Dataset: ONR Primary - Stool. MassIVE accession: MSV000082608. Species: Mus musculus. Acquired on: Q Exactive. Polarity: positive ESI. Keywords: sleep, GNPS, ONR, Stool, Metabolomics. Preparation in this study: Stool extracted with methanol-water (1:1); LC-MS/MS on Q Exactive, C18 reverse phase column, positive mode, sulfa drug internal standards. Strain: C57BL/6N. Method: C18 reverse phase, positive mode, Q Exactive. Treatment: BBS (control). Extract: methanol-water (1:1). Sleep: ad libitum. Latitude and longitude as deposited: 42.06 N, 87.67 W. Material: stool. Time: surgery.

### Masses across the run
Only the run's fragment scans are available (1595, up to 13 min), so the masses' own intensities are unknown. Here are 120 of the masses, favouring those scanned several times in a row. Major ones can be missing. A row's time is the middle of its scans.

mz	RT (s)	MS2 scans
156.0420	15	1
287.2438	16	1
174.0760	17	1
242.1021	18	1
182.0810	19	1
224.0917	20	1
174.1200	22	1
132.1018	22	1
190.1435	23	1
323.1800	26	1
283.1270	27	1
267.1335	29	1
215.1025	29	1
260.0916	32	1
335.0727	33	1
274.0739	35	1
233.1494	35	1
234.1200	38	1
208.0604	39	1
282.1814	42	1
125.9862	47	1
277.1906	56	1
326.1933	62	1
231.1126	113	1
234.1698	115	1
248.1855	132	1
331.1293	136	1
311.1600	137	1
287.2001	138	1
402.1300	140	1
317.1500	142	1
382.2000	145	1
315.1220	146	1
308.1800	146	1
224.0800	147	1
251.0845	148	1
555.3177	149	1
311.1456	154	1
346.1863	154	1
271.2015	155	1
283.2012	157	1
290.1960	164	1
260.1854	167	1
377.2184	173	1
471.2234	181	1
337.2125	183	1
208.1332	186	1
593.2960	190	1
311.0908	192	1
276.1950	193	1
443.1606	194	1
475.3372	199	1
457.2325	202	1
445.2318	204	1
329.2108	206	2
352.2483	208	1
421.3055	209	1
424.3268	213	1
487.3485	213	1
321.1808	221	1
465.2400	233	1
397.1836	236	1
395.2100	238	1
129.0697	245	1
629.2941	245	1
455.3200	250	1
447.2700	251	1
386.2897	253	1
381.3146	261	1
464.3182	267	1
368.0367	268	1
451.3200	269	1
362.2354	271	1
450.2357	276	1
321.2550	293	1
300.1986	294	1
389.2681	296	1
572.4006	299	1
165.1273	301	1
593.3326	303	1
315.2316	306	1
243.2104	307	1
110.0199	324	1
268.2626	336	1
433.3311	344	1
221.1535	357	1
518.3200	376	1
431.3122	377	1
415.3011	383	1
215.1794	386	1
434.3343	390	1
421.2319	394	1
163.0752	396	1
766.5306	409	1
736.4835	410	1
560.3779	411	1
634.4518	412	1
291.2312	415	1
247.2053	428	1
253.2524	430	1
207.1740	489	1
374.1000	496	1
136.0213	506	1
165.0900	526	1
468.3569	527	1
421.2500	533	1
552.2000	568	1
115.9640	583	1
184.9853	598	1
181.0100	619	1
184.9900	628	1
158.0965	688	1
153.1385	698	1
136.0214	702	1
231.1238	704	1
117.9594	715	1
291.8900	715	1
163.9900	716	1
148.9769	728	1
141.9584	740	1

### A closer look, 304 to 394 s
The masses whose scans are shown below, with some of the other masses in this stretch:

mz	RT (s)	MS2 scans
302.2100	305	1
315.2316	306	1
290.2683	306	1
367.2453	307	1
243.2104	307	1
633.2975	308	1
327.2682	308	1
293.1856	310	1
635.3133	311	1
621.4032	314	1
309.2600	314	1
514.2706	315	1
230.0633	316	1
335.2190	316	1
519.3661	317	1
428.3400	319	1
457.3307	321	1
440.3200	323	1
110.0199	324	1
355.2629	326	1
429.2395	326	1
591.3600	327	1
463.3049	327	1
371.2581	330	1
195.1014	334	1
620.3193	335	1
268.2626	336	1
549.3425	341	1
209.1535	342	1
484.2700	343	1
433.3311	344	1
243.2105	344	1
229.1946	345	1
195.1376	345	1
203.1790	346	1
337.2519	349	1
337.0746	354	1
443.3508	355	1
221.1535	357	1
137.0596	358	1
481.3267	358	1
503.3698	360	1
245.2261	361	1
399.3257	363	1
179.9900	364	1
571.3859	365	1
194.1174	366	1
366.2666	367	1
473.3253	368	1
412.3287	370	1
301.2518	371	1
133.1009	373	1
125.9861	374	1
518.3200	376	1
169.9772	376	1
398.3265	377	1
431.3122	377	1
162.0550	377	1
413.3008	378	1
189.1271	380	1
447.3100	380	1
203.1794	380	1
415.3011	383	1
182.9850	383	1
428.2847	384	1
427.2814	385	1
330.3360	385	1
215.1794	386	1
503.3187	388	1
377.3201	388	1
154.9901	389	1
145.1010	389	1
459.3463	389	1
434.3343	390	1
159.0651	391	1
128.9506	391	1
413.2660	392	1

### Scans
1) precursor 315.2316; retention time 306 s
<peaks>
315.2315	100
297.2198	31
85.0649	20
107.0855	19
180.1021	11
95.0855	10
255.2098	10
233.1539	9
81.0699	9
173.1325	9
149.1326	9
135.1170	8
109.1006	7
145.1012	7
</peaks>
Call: The ion is C21H31O2+. Likely class: Steroids and steroid derivatives.
Assigned peaks:
81.0699 C6H9+
85.0649 C5H9O+
95.0855 C7H11+
107.0855 C8H11+
109.1006 C8H13+
135.1170 C10H15+
145.1012 C11H13+
149.1326 C11H17+
173.1325 C13H17+
233.1539 C15H21O2+
255.2098 C19H27+
315.2315 C21H31O2+ (precursor)

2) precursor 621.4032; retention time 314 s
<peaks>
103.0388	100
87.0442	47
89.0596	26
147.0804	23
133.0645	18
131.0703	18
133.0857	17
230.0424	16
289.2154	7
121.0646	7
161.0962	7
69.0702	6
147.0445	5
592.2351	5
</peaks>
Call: Tentative composition C31H58NO11+. The selected precursor is its M+1 isotope peak.

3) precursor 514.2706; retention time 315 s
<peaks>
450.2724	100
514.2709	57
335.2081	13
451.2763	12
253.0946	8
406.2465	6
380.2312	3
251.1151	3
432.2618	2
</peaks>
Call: Ranked ion formulas (unconfirmed): C26H41N3NaO4S+ 0.11.

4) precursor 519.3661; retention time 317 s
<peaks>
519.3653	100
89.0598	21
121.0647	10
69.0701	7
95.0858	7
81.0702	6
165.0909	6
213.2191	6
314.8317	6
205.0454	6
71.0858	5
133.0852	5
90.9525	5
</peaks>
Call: Tentative composition C29H52NaO6+. A better scan would help confirm this.
Assigned peaks:
69.0701 C5H9+
71.0858 C5H11+
81.0702 C6H9+
95.0858 C7H11+
121.0647 C8H9O+
165.0909 C10H13O2+
519.3653 C29H52NaO6+ (precursor)

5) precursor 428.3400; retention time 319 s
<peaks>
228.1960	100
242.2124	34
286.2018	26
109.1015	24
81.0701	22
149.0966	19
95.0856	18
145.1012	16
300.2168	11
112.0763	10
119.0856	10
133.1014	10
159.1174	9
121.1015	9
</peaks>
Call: Low-mass fragments fit 159.1174 C12H15+, 149.0966 C10H13O+, 145.1012 C11H13+, 133.1014 C10H13+, 121.1015 C9H13+, 119.0856 C9H11+, 112.0763 C6H10NO+, 109.1015 C8H13+, 95.0856 C7H11+, 81.0701 C6H9+.

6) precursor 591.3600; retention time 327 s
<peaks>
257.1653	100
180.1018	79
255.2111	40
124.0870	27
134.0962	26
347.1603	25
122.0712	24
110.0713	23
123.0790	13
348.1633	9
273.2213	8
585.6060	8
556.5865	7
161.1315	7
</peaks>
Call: Low-mass fragments fit 134.0962 C9H12N+, 124.0870 C6H10N3+, 122.0712 C6H8N3+, 110.0713 C5H8N3+. Often a marker: 110.0713 (histidine immonium); isomers are possible.

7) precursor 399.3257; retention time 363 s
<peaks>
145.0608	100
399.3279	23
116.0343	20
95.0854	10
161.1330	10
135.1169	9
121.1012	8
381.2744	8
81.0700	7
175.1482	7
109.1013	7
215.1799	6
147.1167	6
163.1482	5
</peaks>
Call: The ion is C27H43O2+. Some main peaks are unassigned, so the spectrum may be mixed.

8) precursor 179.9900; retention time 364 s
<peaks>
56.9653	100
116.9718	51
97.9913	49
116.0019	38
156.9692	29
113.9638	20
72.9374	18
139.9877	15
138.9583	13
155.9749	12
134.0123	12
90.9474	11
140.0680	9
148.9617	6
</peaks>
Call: Reads as inorganic or metal-containing ion.

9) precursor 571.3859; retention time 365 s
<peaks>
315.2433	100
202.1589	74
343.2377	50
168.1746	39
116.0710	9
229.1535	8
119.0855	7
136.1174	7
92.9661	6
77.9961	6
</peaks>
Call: Low-mass fragments fit 168.1746 C11H22N+, 119.0855 C9H11+, 116.0710 C5H10NO2+.

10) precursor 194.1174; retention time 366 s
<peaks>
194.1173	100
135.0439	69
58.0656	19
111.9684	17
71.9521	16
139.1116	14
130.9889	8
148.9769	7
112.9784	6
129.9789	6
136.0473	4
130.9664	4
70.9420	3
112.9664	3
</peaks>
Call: Ion C11H16NO2+, likely [M]+ of C11H16NO2; structure open.
Assigned peaks:
58.0656 C3H8N+
135.0439 C8H7O2+
139.1116 C9H15O+
194.1173 C11H16NO2+ (precursor)
Ranked candidates for C11H16NO2 [M]+:
(4-carboxyphenyl)methyl-trimethylazanium, C[N+](C)(C)Cc1ccc(C(=O)O)cc1 (48%)
(3-carboxyphenyl)methyl-trimethylazanium, C[N+](C)(C)Cc1cccc(C(=O)O)c1 (3%)
something else (49%)

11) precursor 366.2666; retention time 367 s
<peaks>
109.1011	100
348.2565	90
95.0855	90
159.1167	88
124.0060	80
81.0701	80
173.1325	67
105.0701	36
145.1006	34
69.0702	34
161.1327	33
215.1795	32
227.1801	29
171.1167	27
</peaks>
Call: Ranked ion formulas (unconfirmed): C18H40NO4S+ 0.42. Losses from the precursor: H2O to 348.2565. Low-mass fragments fit 173.1325 C13H17+, 161.1327 C12H17+, 159.1167 C12H15+, 145.1006 C11H13+, 109.1011 C8H13+, 105.0701 C8H9+, 95.0855 C7H11+, 81.0701 C6H9+, 69.0702 C5H9+.

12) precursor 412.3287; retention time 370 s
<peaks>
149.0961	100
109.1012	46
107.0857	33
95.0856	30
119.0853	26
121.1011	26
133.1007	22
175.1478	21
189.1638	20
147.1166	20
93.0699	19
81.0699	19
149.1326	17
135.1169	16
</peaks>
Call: Low-mass fragments fit 149.1326 C11H17+, 149.0961 C10H13O+, 147.1166 C11H15+, 135.1169 C10H15+, 133.1007 C10H13+, 121.1011 C9H13+, 119.0853 C9H11+, 109.1012 C8H13+, 107.0857 C8H11+, 95.0856 C7H11+, 93.0699 C7H9+, 81.0699 C6H9+.

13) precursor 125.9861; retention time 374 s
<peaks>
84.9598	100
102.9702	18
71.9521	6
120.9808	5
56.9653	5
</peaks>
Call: Probably not a sample metabolite as such: calcium adduct ion, CaC3H4NO2+.

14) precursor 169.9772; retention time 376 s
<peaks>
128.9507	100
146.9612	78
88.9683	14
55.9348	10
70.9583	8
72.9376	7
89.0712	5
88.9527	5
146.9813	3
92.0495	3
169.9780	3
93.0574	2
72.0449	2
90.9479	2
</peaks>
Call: Reads as inorganic or metal-containing ion.

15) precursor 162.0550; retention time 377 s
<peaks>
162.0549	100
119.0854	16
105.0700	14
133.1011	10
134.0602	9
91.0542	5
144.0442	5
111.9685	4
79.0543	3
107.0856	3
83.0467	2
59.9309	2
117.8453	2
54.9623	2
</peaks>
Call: Ion C9H8NO2+, likely [M+H]+ of C9H7NO2; structure open.

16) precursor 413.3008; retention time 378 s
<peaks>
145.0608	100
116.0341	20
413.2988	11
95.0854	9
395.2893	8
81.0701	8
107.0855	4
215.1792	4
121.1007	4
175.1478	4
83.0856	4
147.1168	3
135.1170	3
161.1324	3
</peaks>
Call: Tentative composition C22H41N2O5+. Likely class: Carboxylic acids and derivatives. A better scan would help confirm this.
Assigned peaks:
81.0701 C6H9+
95.0854 C7H11+
107.0855 C8H11+
116.0341 C4H6NO3+
145.0608 C5H9N2O3+
215.1792 C16H23+
395.2893 C22H39N2O4+
413.2988 C22H41N2O5+ (precursor)

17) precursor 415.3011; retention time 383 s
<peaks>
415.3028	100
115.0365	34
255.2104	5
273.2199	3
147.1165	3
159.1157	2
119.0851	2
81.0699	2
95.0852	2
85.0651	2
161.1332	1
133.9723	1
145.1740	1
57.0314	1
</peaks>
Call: Low-mass fragments fit 147.1165 C11H15+, 119.0851 C9H11+.

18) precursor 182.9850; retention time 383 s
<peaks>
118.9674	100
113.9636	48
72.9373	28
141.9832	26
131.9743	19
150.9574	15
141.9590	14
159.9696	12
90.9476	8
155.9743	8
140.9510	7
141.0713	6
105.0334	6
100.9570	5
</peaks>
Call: Reads as inorganic or metal-containing ion.

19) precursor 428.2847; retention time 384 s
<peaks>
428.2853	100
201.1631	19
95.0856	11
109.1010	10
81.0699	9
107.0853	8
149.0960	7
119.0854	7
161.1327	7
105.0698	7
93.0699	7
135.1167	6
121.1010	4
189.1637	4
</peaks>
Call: Tentative composition C23H42NO4S+. A better scan would help confirm this.
Assigned peaks:
81.0699 C6H9+
93.0699 C7H9+
95.0856 C7H11+
105.0698 C8H9+
107.0853 C8H11+
109.1010 C8H13+
119.0854 C9H11+
121.1010 C9H13+
135.1167 C10H15+
149.0960 C10H13O+
161.1327 C12H17+
189.1637 C14H21+
201.1631 C15H21+
428.2853 C23H42NO4S+ (precursor)

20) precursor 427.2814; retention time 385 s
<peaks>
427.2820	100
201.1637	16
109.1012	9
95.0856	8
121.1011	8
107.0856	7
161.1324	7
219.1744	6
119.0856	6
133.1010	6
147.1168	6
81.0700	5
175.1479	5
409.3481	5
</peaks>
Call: Tentative composition C25H40NaO4+.
Assigned peaks:
81.0700 C6H9+
95.0856 C7H11+
107.0856 C8H11+
109.1012 C8H13+
119.0856 C9H11+
121.1011 C9H13+
133.1010 C10H13+
147.1168 C11H15+
161.1324 C12H17+
175.1479 C13H19+
201.1637 C15H21+
219.1744 C15H23O+
427.2820 C25H40NaO4+ (precursor)

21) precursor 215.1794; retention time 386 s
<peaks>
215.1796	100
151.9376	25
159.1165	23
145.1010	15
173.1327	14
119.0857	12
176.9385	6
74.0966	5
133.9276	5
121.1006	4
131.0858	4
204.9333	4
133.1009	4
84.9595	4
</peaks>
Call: The ion is C16H23+.
Assigned peaks:
119.0857 C9H11+
121.1006 C9H13+
131.0858 C10H11+
133.1009 C10H13+
145.1010 C11H13+
159.1165 C12H15+
173.1327 C13H17+
215.1796 C16H23+ (precursor)

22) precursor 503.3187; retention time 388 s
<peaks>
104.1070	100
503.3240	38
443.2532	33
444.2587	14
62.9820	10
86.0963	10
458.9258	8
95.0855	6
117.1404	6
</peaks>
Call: Low-mass fragments fit 104.1070 C5H14NO+, 95.0855 C7H11+, 86.0963 C5H12N+. Often a marker: 104.1070 (choline); isomers are possible.

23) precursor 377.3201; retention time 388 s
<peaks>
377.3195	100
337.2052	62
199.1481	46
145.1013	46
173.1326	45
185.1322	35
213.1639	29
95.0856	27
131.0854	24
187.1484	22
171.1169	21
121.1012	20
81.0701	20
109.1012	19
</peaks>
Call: Tentative composition C28H41+. A better scan would help confirm this.
Assigned peaks:
81.0701 C6H9+
95.0856 C7H11+
109.1012 C8H13+
121.1012 C9H13+
131.0854 C10H11+
145.1013 C11H13+
171.1169 C13H15+
173.1326 C13H17+
185.1322 C14H17+
187.1484 C14H19+
199.1481 C15H19+
213.1639 C16H21+
377.3195 C28H41+ (precursor)

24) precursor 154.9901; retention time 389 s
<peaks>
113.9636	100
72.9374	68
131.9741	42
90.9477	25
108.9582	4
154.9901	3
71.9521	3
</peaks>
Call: Reads as inorganic or metal-containing ion.

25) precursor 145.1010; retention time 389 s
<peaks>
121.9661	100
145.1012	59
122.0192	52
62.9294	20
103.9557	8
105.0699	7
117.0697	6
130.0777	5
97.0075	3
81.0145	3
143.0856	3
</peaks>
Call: Tentative composition C11H13+. May be an in-source fragment. Some main peaks are unassigned, so the spectrum may be mixed.

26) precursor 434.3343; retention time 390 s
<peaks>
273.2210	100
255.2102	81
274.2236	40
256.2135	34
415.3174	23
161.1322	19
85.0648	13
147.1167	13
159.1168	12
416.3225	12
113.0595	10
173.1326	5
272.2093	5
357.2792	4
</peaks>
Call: Tentative composition C27H45O4+. The selected precursor is its M+1 isotope peak.

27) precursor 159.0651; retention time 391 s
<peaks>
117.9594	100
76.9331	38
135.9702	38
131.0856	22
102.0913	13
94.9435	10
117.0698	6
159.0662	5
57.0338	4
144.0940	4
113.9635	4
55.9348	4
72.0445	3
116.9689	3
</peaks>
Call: Reads as inorganic or metal-containing ion. A better scan would help confirm this.

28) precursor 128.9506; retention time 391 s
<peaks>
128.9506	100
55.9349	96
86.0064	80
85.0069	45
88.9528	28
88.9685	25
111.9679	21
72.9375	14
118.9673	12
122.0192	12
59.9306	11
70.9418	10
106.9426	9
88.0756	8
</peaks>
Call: Reads as inorganic or metal-containing ion.

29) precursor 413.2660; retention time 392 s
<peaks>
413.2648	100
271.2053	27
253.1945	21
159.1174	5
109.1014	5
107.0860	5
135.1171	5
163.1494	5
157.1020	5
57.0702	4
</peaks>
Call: Tentative composition C24H38NaO4+.
Assigned peaks:
57.0702 C4H9+
107.0860 C8H11+
109.1014 C8H13+
135.1171 C10H15+
157.1020 C12H13+
159.1174 C12H15+
253.1945 C19H25+
271.2053 C19H27O+
413.2648 C24H38NaO4+ (precursor)
Ranked candidates for C24H38O4 [M+Na]+:
Apocholic acid, CC(CCC(=O)O)C1CCC2=C3CCC4CC(O)CCC4(C)C3CC(O)C21C (10%)
7alpha-hydroxy-3-oxo-5beta-cholan-24-oate, CC(CCC(=O)O)C1CCC2C3C(O)CC4CC(=O)CCC4(C)C3CCC12C (7%)
something else (83%)

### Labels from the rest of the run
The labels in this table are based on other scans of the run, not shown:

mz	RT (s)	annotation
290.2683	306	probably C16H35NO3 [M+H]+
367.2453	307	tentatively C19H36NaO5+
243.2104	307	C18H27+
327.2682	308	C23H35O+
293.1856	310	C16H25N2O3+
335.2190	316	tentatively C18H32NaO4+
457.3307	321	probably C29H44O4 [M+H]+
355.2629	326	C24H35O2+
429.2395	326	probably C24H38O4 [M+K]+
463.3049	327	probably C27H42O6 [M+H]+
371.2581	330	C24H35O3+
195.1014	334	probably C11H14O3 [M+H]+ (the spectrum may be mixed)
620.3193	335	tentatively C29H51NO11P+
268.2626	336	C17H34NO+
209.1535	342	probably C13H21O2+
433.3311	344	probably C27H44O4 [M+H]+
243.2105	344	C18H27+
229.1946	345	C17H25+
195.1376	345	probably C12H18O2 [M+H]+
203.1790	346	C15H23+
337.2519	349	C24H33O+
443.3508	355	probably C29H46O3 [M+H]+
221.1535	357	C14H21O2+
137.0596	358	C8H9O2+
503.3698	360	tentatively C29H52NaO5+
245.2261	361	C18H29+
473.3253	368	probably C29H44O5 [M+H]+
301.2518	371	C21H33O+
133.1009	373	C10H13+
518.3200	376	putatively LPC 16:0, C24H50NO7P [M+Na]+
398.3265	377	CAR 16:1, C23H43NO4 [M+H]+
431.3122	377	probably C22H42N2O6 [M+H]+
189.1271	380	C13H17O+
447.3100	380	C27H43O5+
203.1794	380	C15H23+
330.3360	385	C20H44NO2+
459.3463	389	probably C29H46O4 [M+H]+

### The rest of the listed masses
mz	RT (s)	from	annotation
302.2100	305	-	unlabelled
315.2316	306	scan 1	C21H31O2+
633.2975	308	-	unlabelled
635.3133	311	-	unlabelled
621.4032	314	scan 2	perhaps an isotope peak of C31H58NO11+
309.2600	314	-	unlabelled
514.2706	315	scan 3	unlabelled
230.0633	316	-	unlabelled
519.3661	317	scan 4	tentatively C29H52NaO6+
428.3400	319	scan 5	unlabelled
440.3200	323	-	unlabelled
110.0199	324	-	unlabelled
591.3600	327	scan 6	unlabelled
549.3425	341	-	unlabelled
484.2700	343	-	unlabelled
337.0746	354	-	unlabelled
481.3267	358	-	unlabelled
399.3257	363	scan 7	probably C27H43O2+ (the spectrum may be mixed)
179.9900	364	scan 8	probably an inorganic or metal-containing ion
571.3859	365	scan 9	unlabelled
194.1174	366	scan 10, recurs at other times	probably C11H16NO2 [M]+ (perhaps background, or a peak's tail)
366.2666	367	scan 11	unlabelled
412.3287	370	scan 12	unlabelled
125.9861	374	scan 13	probably a calcium adduct ion
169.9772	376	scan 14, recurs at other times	probably an inorganic or metal-containing ion (perhaps background, or a peak's tail)
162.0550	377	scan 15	probably C9H7NO2 [M+H]+
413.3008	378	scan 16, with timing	probably [M+H-H2O]+ of the molecule that gives 431.3122 (C22H42N2O6)
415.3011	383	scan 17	unlabelled
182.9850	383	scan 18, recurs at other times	probably an inorganic or metal-containing ion (perhaps background, or a peak's tail)
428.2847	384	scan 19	tentatively C23H42NO4S+
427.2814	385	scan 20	tentatively C25H40NaO4+
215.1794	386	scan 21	C16H23+
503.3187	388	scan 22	unlabelled
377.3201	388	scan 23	tentatively C28H41+
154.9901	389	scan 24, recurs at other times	probably an inorganic or metal-containing ion (perhaps background, or a peak's tail)
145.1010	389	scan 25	tentatively C11H13+ (the spectrum may be mixed)
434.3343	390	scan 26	perhaps an isotope peak of C27H45O4+
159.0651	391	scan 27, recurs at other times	probably an inorganic or metal-containing ion (perhaps background, or a peak's tail)
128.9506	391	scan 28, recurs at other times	probably an inorganic or metal-containing ion (perhaps background, or a peak's tail)
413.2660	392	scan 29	tentatively C24H38NaO4+

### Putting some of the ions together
- At 377 s, 2 masses probably come from one molecule, C22H42N2O6: 431.3122 [M+H]+ and 413.3008 [M+H-H2O]+.